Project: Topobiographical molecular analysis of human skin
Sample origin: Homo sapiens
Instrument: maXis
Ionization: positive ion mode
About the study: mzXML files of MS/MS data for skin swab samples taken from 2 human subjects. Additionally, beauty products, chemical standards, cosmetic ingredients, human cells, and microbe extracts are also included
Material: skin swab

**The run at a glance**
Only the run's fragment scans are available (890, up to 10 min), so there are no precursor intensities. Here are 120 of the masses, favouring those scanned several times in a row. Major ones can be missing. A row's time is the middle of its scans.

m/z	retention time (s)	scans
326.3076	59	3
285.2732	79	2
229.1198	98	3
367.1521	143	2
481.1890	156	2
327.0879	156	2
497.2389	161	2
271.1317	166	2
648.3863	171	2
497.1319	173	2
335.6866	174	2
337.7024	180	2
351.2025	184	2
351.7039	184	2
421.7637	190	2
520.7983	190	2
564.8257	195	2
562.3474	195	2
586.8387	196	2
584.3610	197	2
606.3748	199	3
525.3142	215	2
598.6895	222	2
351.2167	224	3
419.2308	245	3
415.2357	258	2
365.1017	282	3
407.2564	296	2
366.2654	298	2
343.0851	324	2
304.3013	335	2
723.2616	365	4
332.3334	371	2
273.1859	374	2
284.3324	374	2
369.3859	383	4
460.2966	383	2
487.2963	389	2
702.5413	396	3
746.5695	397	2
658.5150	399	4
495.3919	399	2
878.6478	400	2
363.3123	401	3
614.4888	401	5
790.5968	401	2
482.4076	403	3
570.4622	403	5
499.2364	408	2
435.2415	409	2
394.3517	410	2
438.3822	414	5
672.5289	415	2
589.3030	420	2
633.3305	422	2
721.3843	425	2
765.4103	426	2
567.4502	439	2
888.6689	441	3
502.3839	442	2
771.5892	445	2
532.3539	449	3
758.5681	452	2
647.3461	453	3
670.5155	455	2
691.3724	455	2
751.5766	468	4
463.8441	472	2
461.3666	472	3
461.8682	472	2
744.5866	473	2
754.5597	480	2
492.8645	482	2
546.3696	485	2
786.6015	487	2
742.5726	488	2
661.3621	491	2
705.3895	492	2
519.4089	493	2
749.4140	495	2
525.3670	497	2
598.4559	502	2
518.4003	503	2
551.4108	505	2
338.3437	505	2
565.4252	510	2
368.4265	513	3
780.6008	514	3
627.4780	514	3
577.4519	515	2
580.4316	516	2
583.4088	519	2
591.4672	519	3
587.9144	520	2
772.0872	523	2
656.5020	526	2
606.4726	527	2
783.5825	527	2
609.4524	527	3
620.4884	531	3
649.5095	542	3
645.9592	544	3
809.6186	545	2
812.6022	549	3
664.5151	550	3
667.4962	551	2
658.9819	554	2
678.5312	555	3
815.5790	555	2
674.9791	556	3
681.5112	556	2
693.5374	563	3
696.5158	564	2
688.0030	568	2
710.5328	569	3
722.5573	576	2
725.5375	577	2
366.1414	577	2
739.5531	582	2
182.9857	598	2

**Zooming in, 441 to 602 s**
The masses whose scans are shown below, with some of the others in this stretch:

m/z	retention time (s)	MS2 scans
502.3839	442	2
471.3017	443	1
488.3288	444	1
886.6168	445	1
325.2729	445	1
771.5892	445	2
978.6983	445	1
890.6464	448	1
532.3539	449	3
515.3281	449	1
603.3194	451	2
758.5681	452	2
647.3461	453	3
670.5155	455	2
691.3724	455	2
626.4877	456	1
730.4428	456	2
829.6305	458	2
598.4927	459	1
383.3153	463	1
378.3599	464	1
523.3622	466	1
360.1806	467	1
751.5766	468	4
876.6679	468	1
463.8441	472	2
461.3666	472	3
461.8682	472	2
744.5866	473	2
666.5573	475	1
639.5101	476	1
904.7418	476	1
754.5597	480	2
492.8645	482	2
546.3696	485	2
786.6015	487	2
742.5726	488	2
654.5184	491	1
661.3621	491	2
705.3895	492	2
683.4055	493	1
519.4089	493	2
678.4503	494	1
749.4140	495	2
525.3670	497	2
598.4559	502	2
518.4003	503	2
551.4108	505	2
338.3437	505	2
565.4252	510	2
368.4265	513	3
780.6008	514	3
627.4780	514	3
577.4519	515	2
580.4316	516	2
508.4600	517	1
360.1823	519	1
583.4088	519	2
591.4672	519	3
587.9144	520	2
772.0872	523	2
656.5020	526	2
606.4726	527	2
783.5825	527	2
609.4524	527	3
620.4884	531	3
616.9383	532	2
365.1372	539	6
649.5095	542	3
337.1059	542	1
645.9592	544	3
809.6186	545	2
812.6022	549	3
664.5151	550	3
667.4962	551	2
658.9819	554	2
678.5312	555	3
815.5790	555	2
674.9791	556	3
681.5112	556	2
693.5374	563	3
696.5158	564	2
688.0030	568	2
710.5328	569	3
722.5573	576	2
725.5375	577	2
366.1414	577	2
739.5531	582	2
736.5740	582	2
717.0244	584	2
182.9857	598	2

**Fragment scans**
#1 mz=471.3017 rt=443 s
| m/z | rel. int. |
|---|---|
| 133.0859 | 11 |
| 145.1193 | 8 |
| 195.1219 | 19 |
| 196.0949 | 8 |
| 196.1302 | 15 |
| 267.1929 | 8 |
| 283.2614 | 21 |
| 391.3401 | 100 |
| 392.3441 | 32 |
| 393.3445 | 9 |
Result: [M+H]+ of C22H46O8S; a weak lead is CCCCCCCCCCCCCCOCCOCCOCCOCCOS(=O)(=O)O or something close to it. Estimated probability 0.56. Likely class: Organic sulfuric acids and derivatives. A better scan would help confirm this.
Peak formulas, by exact mass:
  m/z 133.0859 C6H13O3+
  m/z 195.1219 C8H19O5+
  m/z 283.2614 C18H35O2+
  m/z 391.3401 C22H47O5+

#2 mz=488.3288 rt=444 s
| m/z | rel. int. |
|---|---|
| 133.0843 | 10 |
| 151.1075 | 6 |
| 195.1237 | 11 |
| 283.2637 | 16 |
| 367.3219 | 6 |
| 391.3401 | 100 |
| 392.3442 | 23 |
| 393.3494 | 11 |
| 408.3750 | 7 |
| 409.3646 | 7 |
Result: Elutes with scan 1, and the two masses fit one molecule, C22H46O8S, as [M+H]+ there and [M+NH4]+ here. That would make the ion C22H50NO8S+.
Candidates for C22H46O8S [M+NH4]+, with the chance of each:
  CCCCCCCCCCCCCCOCCOCCOCCOCCOS(=O)(=O)O 0.44
  none of these 0.56
Peak formulas, by exact mass:
  m/z 133.0843 C6H13O3+
  m/z 391.3401 C22H47O5+

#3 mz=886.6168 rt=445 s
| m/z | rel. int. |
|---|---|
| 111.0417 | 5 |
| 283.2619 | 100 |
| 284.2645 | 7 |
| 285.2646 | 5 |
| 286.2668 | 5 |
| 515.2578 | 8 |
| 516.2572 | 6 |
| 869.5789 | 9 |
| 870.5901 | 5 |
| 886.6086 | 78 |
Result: Ion formula probably C48H89NO11P+. Estimated probability 0.60.
Peak formulas, by exact mass:
  m/z 111.0417 C6H7O2+
  m/z 283.2619 C18H35O2+
  m/z 515.2578 C22H44O11P+
  m/z 516.2572 C21H43NO11P+
  m/z 869.5789 C48H86O11P+
  m/z 886.6086 C48H89NO11P+ (precursor)

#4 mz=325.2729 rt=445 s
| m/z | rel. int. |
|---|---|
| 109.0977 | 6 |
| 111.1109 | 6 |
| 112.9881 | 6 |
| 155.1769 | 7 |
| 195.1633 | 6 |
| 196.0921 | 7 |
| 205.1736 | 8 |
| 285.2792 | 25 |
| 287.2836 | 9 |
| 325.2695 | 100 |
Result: Ion formula probably C20H37O3+. A better scan would help confirm this.

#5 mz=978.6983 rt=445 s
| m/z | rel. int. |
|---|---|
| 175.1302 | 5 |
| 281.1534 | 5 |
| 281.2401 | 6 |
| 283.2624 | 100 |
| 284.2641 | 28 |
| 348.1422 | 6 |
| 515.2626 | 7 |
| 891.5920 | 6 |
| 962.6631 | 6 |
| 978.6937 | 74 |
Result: Tentatively the lipid PI 43:2 (C52H97O13P, [M+NH4]+). A better scan would help confirm this. Estimated probability 0.68.
Peak formulas, by exact mass:
  m/z 175.1302 C9H19O3+
  m/z 281.1534 C19H21O2+
  m/z 283.2624 C18H35O2+
  m/z 891.5920 C47H88O13P+
  m/z 962.6631 C51H97NO13P+
  m/z 978.6937 C52H101NO13P+ (precursor)

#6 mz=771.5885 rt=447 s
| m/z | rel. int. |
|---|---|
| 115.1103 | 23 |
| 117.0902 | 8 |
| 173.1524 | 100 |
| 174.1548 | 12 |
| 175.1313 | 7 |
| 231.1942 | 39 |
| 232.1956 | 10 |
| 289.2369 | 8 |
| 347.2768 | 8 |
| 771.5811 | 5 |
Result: Ion formula probably C40H83O13+. A better scan would help confirm this. Estimated probability 0.74.
Candidates for C40H82O13 [M+H]+, with the chance of each:
  CCCCOC(C)COC(C)COC(C)COC(C)COC(C)COC(C)COC(C)COC(C)COC(C)COC(C)COC(C)COC(C)CO 0.13
  CCCCOCC(C)OCC(C)OCC(C)OCC(C)OCC(C)OCC(C)OCC(C)OCC(C)OCC(C)OCC(C)OCC(C)OCC(C)O 0.09
  none of these 0.78
Peak formulas, by exact mass:
  m/z 115.1103 C7H15O+
  m/z 117.0902 C6H13O2+
  m/z 173.1524 C10H21O2+
  m/z 175.1313 C9H19O3+
  m/z 231.1942 C13H27O3+
  m/z 289.2369 C16H33O4+
  m/z 347.2768 C19H39O5+
  m/z 771.5811 C40H83O13+ (precursor)

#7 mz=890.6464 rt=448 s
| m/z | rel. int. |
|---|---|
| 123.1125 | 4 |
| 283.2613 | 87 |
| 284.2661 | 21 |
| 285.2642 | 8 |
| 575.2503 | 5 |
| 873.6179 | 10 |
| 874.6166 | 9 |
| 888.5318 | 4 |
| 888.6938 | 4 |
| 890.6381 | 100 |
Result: Likely formula C48H89O11P ([M+NH4]+, ion C48H93NO11P+). Estimated probability 0.75.
Candidates for C48H89O11P [M+NH4]+, with the chance of each:
  CCCCCC=CCC=CCCCCCCCC(=O)OCC(COP(=O)(O)OCC(CO)OC(=O)CCCCCCCCCCC)OC(=O)CCCCCCCCCCC 0.15
  CCCCC=CCCCCCCCC(=O)OCC(COP(=O)(O)OCC(CO)OC(=O)CCCCCCCCCCC)OC(=O)CCCCCCCC=CCCCCCC 0.14
  CCCC=CCC=CCCCCCCCC(=O)OCC(COP(=O)(O)OCC(CO)OC(=O)CCCCCCCCCCC)OC(=O)CCCCCCCCCCCCC 0.07
  CCCCC=CCCCCCCCC(=O)OCC(COP(=O)(O)OCC(CO)OC(=O)CCCCCCCCCCCCC)OC(=O)CCCCCCCC=CCCCC 0.06
  CCCCC=CCCCCCCCC(=O)OC(CO)COP(=O)(O)OCC(COC(=O)CCCCCCCCCCCCC)OC(=O)CCCCCCCC=CCCCC 0.04
  none of these 0.54
Peak formulas, by exact mass:
  m/z 283.2613 C18H35O2+
  m/z 873.6179 C48H90O11P+
  m/z 874.6166 C47H89NO11P+
  m/z 890.6381 C48H93NO11P+ (precursor)

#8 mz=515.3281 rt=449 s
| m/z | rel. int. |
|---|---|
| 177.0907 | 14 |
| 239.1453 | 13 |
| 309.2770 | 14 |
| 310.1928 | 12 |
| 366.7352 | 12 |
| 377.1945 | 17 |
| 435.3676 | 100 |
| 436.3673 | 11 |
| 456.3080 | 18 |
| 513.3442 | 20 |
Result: [M+H]+ of C24H50O9S; a weak lead is CCCCCCCCCCCCCCOCCOCCOCCOCCOCCOS(=O)(=O)O or something close to it. Estimated probability 0.51. Likely class: Organic sulfuric acids and derivatives. A better scan would help confirm this.
Peak formulas, by exact mass:
  m/z 177.0907 C11H13O2+
  m/z 435.3676 C24H51O6+

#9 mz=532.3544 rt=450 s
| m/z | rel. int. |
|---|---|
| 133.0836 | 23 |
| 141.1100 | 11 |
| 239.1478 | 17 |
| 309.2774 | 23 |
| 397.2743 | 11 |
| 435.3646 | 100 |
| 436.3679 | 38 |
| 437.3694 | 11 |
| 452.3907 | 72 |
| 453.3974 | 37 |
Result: Ion formula probably C24H54NO9S+. A better scan would help confirm this.

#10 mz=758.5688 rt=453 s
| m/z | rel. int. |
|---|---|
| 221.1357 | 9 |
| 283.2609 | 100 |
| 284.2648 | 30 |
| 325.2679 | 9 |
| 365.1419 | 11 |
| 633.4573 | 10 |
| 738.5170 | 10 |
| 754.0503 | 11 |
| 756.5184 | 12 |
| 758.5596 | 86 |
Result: Tentatively the lipid PA 39:3 (C42H77O8P, [M+NH4]+). Estimated probability 0.58.
Peak formulas, by exact mass:
  m/z 283.2609 C18H35O2+
  m/z 758.5596 C42H81NO8P+ (precursor)

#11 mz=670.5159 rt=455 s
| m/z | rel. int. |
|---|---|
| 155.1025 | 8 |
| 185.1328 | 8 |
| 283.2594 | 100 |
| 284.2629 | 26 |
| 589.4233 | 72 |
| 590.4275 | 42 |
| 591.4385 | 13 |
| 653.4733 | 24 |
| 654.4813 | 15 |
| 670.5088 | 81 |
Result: Ion formula probably C34H72NO11+. A better scan would help confirm this. Estimated probability 0.75.
Peak formulas, by exact mass:
  m/z 185.1328 C14H17+
  m/z 283.2594 C18H35O2+
  m/z 589.4233 C32H61O9+
  m/z 590.4275 C31H60NO9+
  m/z 591.4385 C32H63O9+
  m/z 653.4733 C34H69O11+
  m/z 654.4813 C33H68NO11+
  m/z 670.5088 C34H72NO11+ (precursor)

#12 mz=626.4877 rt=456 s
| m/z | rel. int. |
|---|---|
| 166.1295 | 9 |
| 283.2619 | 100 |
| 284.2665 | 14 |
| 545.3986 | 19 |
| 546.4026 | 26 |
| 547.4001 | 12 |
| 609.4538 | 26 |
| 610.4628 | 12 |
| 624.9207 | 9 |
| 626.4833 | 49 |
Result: Ion formula probably C32H68NO10+. A better scan would help confirm this. Estimated probability 0.77.
Peak formulas, by exact mass:
  m/z 283.2619 C18H35O2+
  m/z 545.3986 C30H57O8+
  m/z 546.4026 C29H56NO8+
  m/z 609.4538 C32H65O10+
  m/z 626.4833 C32H68NO10+ (precursor)

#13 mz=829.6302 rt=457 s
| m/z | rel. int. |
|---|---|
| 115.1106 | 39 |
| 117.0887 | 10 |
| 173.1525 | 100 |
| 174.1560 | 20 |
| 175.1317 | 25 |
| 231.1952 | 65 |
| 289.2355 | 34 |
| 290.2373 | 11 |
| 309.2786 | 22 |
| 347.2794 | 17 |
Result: Likely formula C43H88O14 ([M+H]+, ion C43H89O14+). Estimated probability 0.90.
Candidates for C43H88O14 [M+H]+, with the chance of each:
  CCCCOC(C)COC(C)COC(C)COC(C)COC(C)COC(C)COC(C)COC(C)COC(C)COC(C)COC(C)COC(C)COC(C)CO 0.18
  CCCCOCC(C)OCC(C)OCC(C)OCC(C)OCC(C)OCC(C)OCC(C)OCC(C)OCC(C)OCC(C)OCC(C)OCC(C)OCC(C)O (in silico) 0.08
  CCCCOCCCOCCCOCCCOCCCOCCCOCCCOCCCOCCCOCCCOCCCOCCCOCCCOCCCO 0.05
  none of these 0.69
Peak formulas, by exact mass:
  m/z 115.1106 C7H15O+
  m/z 117.0887 C6H13O2+
  m/z 173.1525 C10H21O2+
  m/z 175.1317 C9H19O3+
  m/z 231.1952 C13H27O3+
  m/z 289.2355 C16H33O4+
  m/z 309.2786 C20H37O2+
  m/z 347.2794 C19H39O5+

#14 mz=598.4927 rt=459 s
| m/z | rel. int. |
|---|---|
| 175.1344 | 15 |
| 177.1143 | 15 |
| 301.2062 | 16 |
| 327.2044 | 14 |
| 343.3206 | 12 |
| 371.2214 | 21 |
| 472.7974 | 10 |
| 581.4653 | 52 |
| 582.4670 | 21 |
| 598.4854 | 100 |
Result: Ion formula probably C31H68NO9+. A better scan would help confirm this.

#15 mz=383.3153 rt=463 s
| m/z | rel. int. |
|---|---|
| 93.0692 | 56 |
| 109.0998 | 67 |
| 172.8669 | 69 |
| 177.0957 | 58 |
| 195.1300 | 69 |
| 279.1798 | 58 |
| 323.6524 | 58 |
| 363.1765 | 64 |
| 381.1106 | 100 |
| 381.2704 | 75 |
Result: Ion formula C21H44NaO4+; adduct and structure open. This ion alone may not settle the call.

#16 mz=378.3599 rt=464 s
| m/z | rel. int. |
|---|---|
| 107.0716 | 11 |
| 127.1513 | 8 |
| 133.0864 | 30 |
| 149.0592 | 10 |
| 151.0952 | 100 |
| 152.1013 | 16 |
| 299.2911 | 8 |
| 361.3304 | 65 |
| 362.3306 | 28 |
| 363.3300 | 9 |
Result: [M+NH4]+ of C21H44O4; a weak lead is 2-[2-(2-pentadecoxyethoxy)ethoxy]ethanol, CCCCCCCCCCCCCCCOCCOCCOCCO or something close to it. Estimated probability 0.59. Likely class: Organooxygen compounds.
Peak formulas, by exact mass:
  m/z 151.0952 C6H15O4+
  m/z 299.2911 C19H39O2+
  m/z 361.3304 C21H45O4+

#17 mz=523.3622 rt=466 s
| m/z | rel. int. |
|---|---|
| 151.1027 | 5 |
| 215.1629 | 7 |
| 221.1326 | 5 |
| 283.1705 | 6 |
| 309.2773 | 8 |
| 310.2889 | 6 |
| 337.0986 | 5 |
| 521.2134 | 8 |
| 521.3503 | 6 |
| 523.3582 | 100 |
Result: Ion formula probably C28H52NaO7+. This ion alone may not settle the call.

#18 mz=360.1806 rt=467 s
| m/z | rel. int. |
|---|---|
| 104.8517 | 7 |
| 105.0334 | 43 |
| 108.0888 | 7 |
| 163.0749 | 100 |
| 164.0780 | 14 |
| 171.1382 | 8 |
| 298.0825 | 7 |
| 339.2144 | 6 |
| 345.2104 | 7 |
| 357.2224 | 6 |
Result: [M+NH4]+ of C20H22O5; a weak lead is Di(propylene glycol) dibenzoate, CC(COCC(C)OC(=O)c1ccccc1)OC(=O)c1ccccc1 or something close to it. A better scan would help confirm this. Estimated probability 0.68.
Candidates for C20H22O5 [M+NH4]+, with the chance of each:
  Di(propylene glycol) dibenzoate, CC(COCC(C)OC(=O)c1ccccc1)OC(=O)c1ccccc1 0.36
  2-(2-benzoyloxypropoxy)propyl benzoate, CC(COC(=O)c1ccccc1)OCC(C)OC(=O)c1ccccc1 0.13
  2-(1-benzoyloxypropan-2-yloxy)propyl benzoate, CC(COC(=O)c1ccccc1)OC(C)COC(=O)c1ccccc1 0.07
  3-(3-benzoyloxypropoxy)propyl benzoate, O=C(OCCCOCCCOC(=O)c1ccccc1)c1ccccc1 0.04
  none of these 0.40
Peak formulas, by exact mass:
  m/z 105.0334 C7H5O+
  m/z 163.0749 C10H11O2+
  m/z 171.1382 C10H19O2+

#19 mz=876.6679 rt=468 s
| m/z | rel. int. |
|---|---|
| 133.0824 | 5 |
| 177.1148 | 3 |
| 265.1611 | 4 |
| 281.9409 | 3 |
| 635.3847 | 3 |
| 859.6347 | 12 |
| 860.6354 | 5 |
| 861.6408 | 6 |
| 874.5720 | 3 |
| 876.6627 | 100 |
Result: Ion formula probably C44H94NO15+. A better scan would help confirm this.

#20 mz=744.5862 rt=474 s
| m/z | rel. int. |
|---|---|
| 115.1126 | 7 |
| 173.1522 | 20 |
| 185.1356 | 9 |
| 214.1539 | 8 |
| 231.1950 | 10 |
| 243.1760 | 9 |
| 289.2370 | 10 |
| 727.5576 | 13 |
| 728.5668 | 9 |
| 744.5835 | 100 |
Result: Ion formula probably C38H82NO12+. A better scan would help confirm this. Estimated probability 0.88.
Peak formulas, by exact mass:
  m/z 115.1126 C7H15O+
  m/z 173.1522 C10H21O2+
  m/z 231.1950 C13H27O3+
  m/z 289.2370 C16H33O4+
  m/z 727.5576 C38H79O12+
  m/z 744.5835 C38H82NO12+ (precursor)

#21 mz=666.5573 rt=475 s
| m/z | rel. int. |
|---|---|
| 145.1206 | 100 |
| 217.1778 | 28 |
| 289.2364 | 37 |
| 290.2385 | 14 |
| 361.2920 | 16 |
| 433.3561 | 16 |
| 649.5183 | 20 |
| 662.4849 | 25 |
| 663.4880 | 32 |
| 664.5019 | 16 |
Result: Ion formula probably C36H76NO9+. A better scan would help confirm this. Estimated probability 0.64.
Candidates for C36H72O9 [M+NH4]+, with the chance of each:
  1,6,11,16,21,26,31,36,41-nonaoxacyclopentatetracontane, C1CCOCCCCOCCCCOCCCCOCCCCOCCCCOCCCCOCCCCOCCCCOC1 0.25
  none of these 0.75
Peak formulas, by exact mass:
  m/z 145.1206 C8H17O2+
  m/z 217.1778 C12H25O3+
  m/z 289.2364 C16H33O4+
  m/z 361.2920 C20H41O5+
  m/z 649.5183 C36H73O9+

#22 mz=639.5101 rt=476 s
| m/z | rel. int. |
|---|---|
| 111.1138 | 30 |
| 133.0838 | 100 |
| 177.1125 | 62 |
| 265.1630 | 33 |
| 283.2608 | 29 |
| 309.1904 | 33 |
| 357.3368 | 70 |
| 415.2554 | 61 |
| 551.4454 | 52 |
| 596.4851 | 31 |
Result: Ion formula probably C34H71O10+. A better scan would help confirm this. Estimated probability 0.62.
Candidates for C34H70O10 [M+H]+, with the chance of each:
  CCCCCCCCCCCCCCCCOCCOCCOCCOCCOCCOCCOCCOCCOCCO 0.16
  CC(C)(C)OCCCCCCCCCCCCCCOCCOCCOCCOCCOCCOCCOCCOCCO 0.04
  none of these 0.80
Peak formulas, by exact mass:
  m/z 265.1630 C12H25O6+
  m/z 283.2608 C18H35O2+
  m/z 309.1904 C14H29O7+
  m/z 357.3368 C22H45O3+
  m/z 415.2554 C18H39O10+
  m/z 551.4454 C30H63O8+

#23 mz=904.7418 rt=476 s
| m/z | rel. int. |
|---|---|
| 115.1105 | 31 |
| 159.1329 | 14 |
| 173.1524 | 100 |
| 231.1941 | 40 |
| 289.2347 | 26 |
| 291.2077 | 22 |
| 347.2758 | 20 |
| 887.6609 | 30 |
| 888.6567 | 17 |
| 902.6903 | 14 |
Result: Ion formula probably C58H98NO6+.
Peak formulas, by exact mass:
  m/z 115.1105 C7H15O+
  m/z 173.1524 C10H21O2+
  m/z 231.1941 C13H27O3+
  m/z 289.2347 C16H33O4+
  m/z 291.2077 C22H27+
  m/z 347.2758 C19H39O5+

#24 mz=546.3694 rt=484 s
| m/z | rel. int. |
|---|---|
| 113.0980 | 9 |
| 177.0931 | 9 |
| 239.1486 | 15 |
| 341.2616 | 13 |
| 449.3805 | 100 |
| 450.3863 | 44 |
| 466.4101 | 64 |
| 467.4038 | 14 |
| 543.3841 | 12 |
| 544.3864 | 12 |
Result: Ion formula probably C25H56NO9S+. A better scan would help confirm this.

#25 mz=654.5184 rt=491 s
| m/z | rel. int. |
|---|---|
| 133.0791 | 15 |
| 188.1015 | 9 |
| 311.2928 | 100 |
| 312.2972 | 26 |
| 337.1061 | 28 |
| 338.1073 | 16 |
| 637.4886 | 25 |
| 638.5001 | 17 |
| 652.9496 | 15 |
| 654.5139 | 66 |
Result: [M+NH4]+ of C34H68O10; a weak lead is CCCCCCCCCCCCCCCCCC(=O)OCCOCCOCCOCCOCCOCCOCCOCCO or something close to it. Estimated probability 0.68.
Peak formulas, by exact mass:
  m/z 311.2928 C20H39O2+
  m/z 637.4886 C34H69O10+
  m/z 654.5139 C34H72NO10+ (precursor)

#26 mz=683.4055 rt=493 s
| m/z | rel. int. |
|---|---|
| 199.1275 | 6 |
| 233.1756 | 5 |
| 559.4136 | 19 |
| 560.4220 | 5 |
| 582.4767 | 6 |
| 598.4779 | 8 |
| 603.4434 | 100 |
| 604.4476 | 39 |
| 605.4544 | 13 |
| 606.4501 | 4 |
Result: Likely formula C31H64O12S ([M+Na]+, ion C31H64NaO12S+). A better scan would help confirm this. Estimated probability 0.78.
Candidates for C31H64O12S [M+Na]+, with the chance of each:
  CCCCCCCCCCCCCCCOCCOCCOCCOCCOCCOCCOCCOCCOS(=O)(=O)O (in silico) 0.13
  none of these 0.87
Peak formulas, by exact mass:
  m/z 199.1275 C9H20NaO3+
  m/z 233.1756 C12H25O4+
  m/z 559.4136 C29H60NaO8+
  m/z 603.4434 C31H64NaO9+

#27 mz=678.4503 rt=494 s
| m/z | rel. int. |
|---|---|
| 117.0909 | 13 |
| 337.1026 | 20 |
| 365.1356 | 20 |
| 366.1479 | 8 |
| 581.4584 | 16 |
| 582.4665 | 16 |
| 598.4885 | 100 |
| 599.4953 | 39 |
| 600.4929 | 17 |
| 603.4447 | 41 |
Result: Elutes with scan 26, and together they fit one molecule, C31H64O12S, as [M+Na]+ there and [M+NH4]+ here. The ion is then C31H68NO12S+.

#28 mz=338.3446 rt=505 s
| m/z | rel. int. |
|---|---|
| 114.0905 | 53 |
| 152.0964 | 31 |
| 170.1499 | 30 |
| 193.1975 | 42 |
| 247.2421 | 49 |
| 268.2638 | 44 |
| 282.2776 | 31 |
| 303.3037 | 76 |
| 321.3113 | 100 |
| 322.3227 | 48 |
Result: Tentatively the lipid FA 22:1 amide (C22H43NO, [M+H]+). Estimated probability 0.55.
Peak formulas, by exact mass:
  m/z 114.0905 C6H12NO+
  m/z 268.2638 C17H34NO+
  m/z 282.2776 C18H36NO+
  m/z 303.3037 C22H39+
  m/z 321.3113 C22H41O+

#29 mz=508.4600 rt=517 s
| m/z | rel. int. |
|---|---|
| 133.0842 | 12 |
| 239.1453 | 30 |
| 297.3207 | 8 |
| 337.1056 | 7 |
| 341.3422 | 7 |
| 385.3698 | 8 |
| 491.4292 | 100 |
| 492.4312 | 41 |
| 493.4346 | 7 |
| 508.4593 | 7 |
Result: Likely formula C28H58O6 ([M+NH4]+, ion C28H62NO6+). A better scan would help confirm this. Estimated probability 0.86.
Candidates for C28H58O6 [M+NH4]+, with the chance of each:
  2-[2-[2-[2-(2-octadecoxyethoxy)ethoxy]ethoxy]ethoxy]ethanol, CCCCCCCCCCCCCCCCCCOCCOCCOCCOCCOCCO 0.36
  none of these 0.64
Peak formulas, by exact mass:
  m/z 239.1453 C10H23O6+
  m/z 491.4292 C28H59O6+
  m/z 508.4593 C28H62NO6+ (precursor)

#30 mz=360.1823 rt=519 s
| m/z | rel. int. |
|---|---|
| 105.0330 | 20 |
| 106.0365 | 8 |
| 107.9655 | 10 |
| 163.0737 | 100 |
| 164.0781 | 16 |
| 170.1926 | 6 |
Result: Likely Di(propylene glycol) dibenzoate, CC(COCC(C)OC(=O)c1ccccc1)OC(=O)c1ccccc1 or a close isomer (C20H22O5, [M+NH4]+). Estimated probability 0.82.
Candidates for C20H22O5 [M+NH4]+, with the chance of each:
  Di(propylene glycol) dibenzoate, CC(COCC(C)OC(=O)c1ccccc1)OC(=O)c1ccccc1 0.34
  2-(2-benzoyloxypropoxy)propyl benzoate, CC(COC(=O)c1ccccc1)OCC(C)OC(=O)c1ccccc1 0.14
  2-(1-benzoyloxypropan-2-yloxy)propyl benzoate, CC(COC(=O)c1ccccc1)OC(C)COC(=O)c1ccccc1 0.06
  3-(3-benzoyloxypropoxy)propyl benzoate, O=C(OCCCOCCCOC(=O)c1ccccc1)c1ccccc1 0.04
  none of these 0.42
Peak formulas, by exact mass:
  m/z 105.0330 C7H5O+
  m/z 163.0737 C10H11O2+

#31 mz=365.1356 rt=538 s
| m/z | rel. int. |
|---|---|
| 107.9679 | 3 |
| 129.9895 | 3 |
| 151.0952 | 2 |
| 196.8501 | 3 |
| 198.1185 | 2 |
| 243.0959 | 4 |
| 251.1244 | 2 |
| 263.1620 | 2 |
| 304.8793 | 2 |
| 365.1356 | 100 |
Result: Ion formula probably C20H22NaO5+. A better scan would help confirm this.

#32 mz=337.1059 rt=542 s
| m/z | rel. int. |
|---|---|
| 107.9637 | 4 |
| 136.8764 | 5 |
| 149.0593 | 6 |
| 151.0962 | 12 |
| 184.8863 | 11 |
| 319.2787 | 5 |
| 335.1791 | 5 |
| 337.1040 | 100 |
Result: Ion formula C18H18NaO5+; adduct and structure open. This ion alone may not settle the call.

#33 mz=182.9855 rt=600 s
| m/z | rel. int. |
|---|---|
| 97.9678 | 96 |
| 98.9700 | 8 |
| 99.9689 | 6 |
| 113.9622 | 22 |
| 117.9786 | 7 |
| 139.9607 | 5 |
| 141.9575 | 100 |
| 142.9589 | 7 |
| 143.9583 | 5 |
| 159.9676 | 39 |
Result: Likely inorganic or metal-containing ion. Estimated probability 0.80.

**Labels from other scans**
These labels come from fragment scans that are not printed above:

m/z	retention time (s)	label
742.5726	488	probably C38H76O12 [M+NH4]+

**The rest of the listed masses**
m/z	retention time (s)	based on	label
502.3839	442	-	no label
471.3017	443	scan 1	tentatively CCCCCCCCCCCCCCOCCOCCOCCOCCOS(=O)(=O)O or an isomer, C22H46O8S [M+H]+, usually a lab contaminant
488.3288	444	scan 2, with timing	probably [M+NH4]+ of the molecule that gives 471.3017 (tentatively CCCCCCCCCCCCCCOCCOCCOCCOCCOS(=O)(=O)O or an isomer), usually a lab contaminant
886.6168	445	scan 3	tentatively C48H89NO11P+
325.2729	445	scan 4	tentatively C20H37O3+
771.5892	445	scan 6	tentatively C40H83O13+
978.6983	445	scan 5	tentatively PI 43:2, C52H97O13P [M+NH4]+
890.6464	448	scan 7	probably C48H89O11P [M+NH4]+
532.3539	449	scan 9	tentatively C24H54NO9S+
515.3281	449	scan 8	tentatively CCCCCCCCCCCCCCOCCOCCOCCOCCOCCOS(=O)(=O)O or an isomer, C24H50O9S [M+H]+, usually a lab contaminant
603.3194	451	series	probably a PEG-type polymer or detergent, in a series with steps of C2H4O
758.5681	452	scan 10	tentatively PA 39:3, C42H77O8P [M+NH4]+
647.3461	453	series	probably a PEG-type polymer or detergent, in a series with steps of C2H4O
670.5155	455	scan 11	tentatively C34H72NO11+
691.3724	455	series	probably a PEG-type polymer or detergent, in a series with steps of C2H4O
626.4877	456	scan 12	tentatively C32H68NO10+
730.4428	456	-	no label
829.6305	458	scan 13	probably C43H88O14 [M+H]+
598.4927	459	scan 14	tentatively C31H68NO9+
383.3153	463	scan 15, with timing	probably [M+Na]+ of the molecule that gives 378.3599 (tentatively 2-[2-(2-pentadecoxyethoxy)ethoxy]ethanol or an isomer), usually a lab contaminant
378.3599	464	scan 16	tentatively 2-[2-(2-pentadecoxyethoxy)ethoxy]ethanol or an isomer, C21H44O4 [M+NH4]+, usually a lab contaminant
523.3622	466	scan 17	tentatively C28H52NaO7+
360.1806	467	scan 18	tentatively Di(propylene glycol) dibenzoate or an isomer, C20H22O5 [M+NH4]+, usually a lab contaminant
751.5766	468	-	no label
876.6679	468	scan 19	tentatively C44H94NO15+
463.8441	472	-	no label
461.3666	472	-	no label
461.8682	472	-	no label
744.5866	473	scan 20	tentatively C38H82NO12+
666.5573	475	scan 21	tentatively C36H76NO9+
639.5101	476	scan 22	tentatively C34H71O10+
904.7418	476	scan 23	tentatively C58H98NO6+
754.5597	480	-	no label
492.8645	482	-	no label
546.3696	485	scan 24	tentatively C25H56NO9S+
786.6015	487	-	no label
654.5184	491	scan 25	tentatively CCCCCCCCCCCCCCCCCC(=O)OCCOCCOCCOCCOCCOCCOCCOCCO or an isomer, C34H68O10 [M+NH4]+, usually a lab contaminant
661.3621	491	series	probably a PEG-type polymer or detergent, in a series with steps of C2H4O
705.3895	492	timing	probably [M+2Na-H]+ of the molecule that gives 683.4055 (C31H64O12S)
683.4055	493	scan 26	probably C31H64O12S [M+Na]+
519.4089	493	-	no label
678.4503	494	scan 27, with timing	probably [M+NH4]+ of the molecule that gives 683.4055 (C31H64O12S)
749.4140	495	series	probably a PEG-type polymer or detergent, in a series with steps of C2H4O
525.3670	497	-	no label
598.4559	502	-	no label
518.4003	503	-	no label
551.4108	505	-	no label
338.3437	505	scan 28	tentatively FA 22:1 amide, C22H43NO [M+H]+, usually a lab contaminant
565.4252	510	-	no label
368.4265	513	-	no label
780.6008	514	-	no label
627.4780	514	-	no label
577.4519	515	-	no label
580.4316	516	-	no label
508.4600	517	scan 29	probably C28H58O6 [M+NH4]+
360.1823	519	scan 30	likely Di(propylene glycol) dibenzoate or an isomer, C20H22O5 [M+NH4]+, usually a lab contaminant
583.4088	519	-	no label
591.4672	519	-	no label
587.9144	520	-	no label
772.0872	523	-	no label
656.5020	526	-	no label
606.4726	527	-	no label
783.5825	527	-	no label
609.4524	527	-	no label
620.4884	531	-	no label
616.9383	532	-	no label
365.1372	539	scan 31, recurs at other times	tentatively C20H22NaO5+ (perhaps background, or a peak's tail)
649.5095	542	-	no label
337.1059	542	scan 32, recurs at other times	probably C18H18NaO5+ (perhaps background, or a peak's tail)
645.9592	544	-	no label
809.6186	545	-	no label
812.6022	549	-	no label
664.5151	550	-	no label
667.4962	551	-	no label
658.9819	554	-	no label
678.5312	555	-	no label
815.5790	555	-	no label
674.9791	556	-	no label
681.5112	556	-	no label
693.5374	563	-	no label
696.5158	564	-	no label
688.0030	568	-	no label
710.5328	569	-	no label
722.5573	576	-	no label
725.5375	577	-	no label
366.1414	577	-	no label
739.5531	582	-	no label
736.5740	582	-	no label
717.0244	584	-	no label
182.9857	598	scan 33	probably an inorganic or metal-containing ion

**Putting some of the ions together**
- At 443 s, 2 masses probably come from one molecule, tentatively CCCCCCCCCCCCCCOCCOCCOCCOCCOS(=O)(=O)O or an isomer (C22H46O8S), usually a lab contaminant: 471.3017 [M+H]+ and 488.3288 [M+NH4]+.
- At 464 s, 2 masses probably come from one molecule, tentatively 2-[2-(2-pentadecoxyethoxy)ethoxy]ethanol or an isomer (C21H44O4), usually a lab contaminant: 378.3599 [M+NH4]+ and 383.3153 [M+Na]+.
- At 493 s, 3 masses probably come from one molecule, C31H64O12S: 683.4055 [M+Na]+, 678.4503 [M+NH4]+ and 705.3895 [M+2Na-H]+.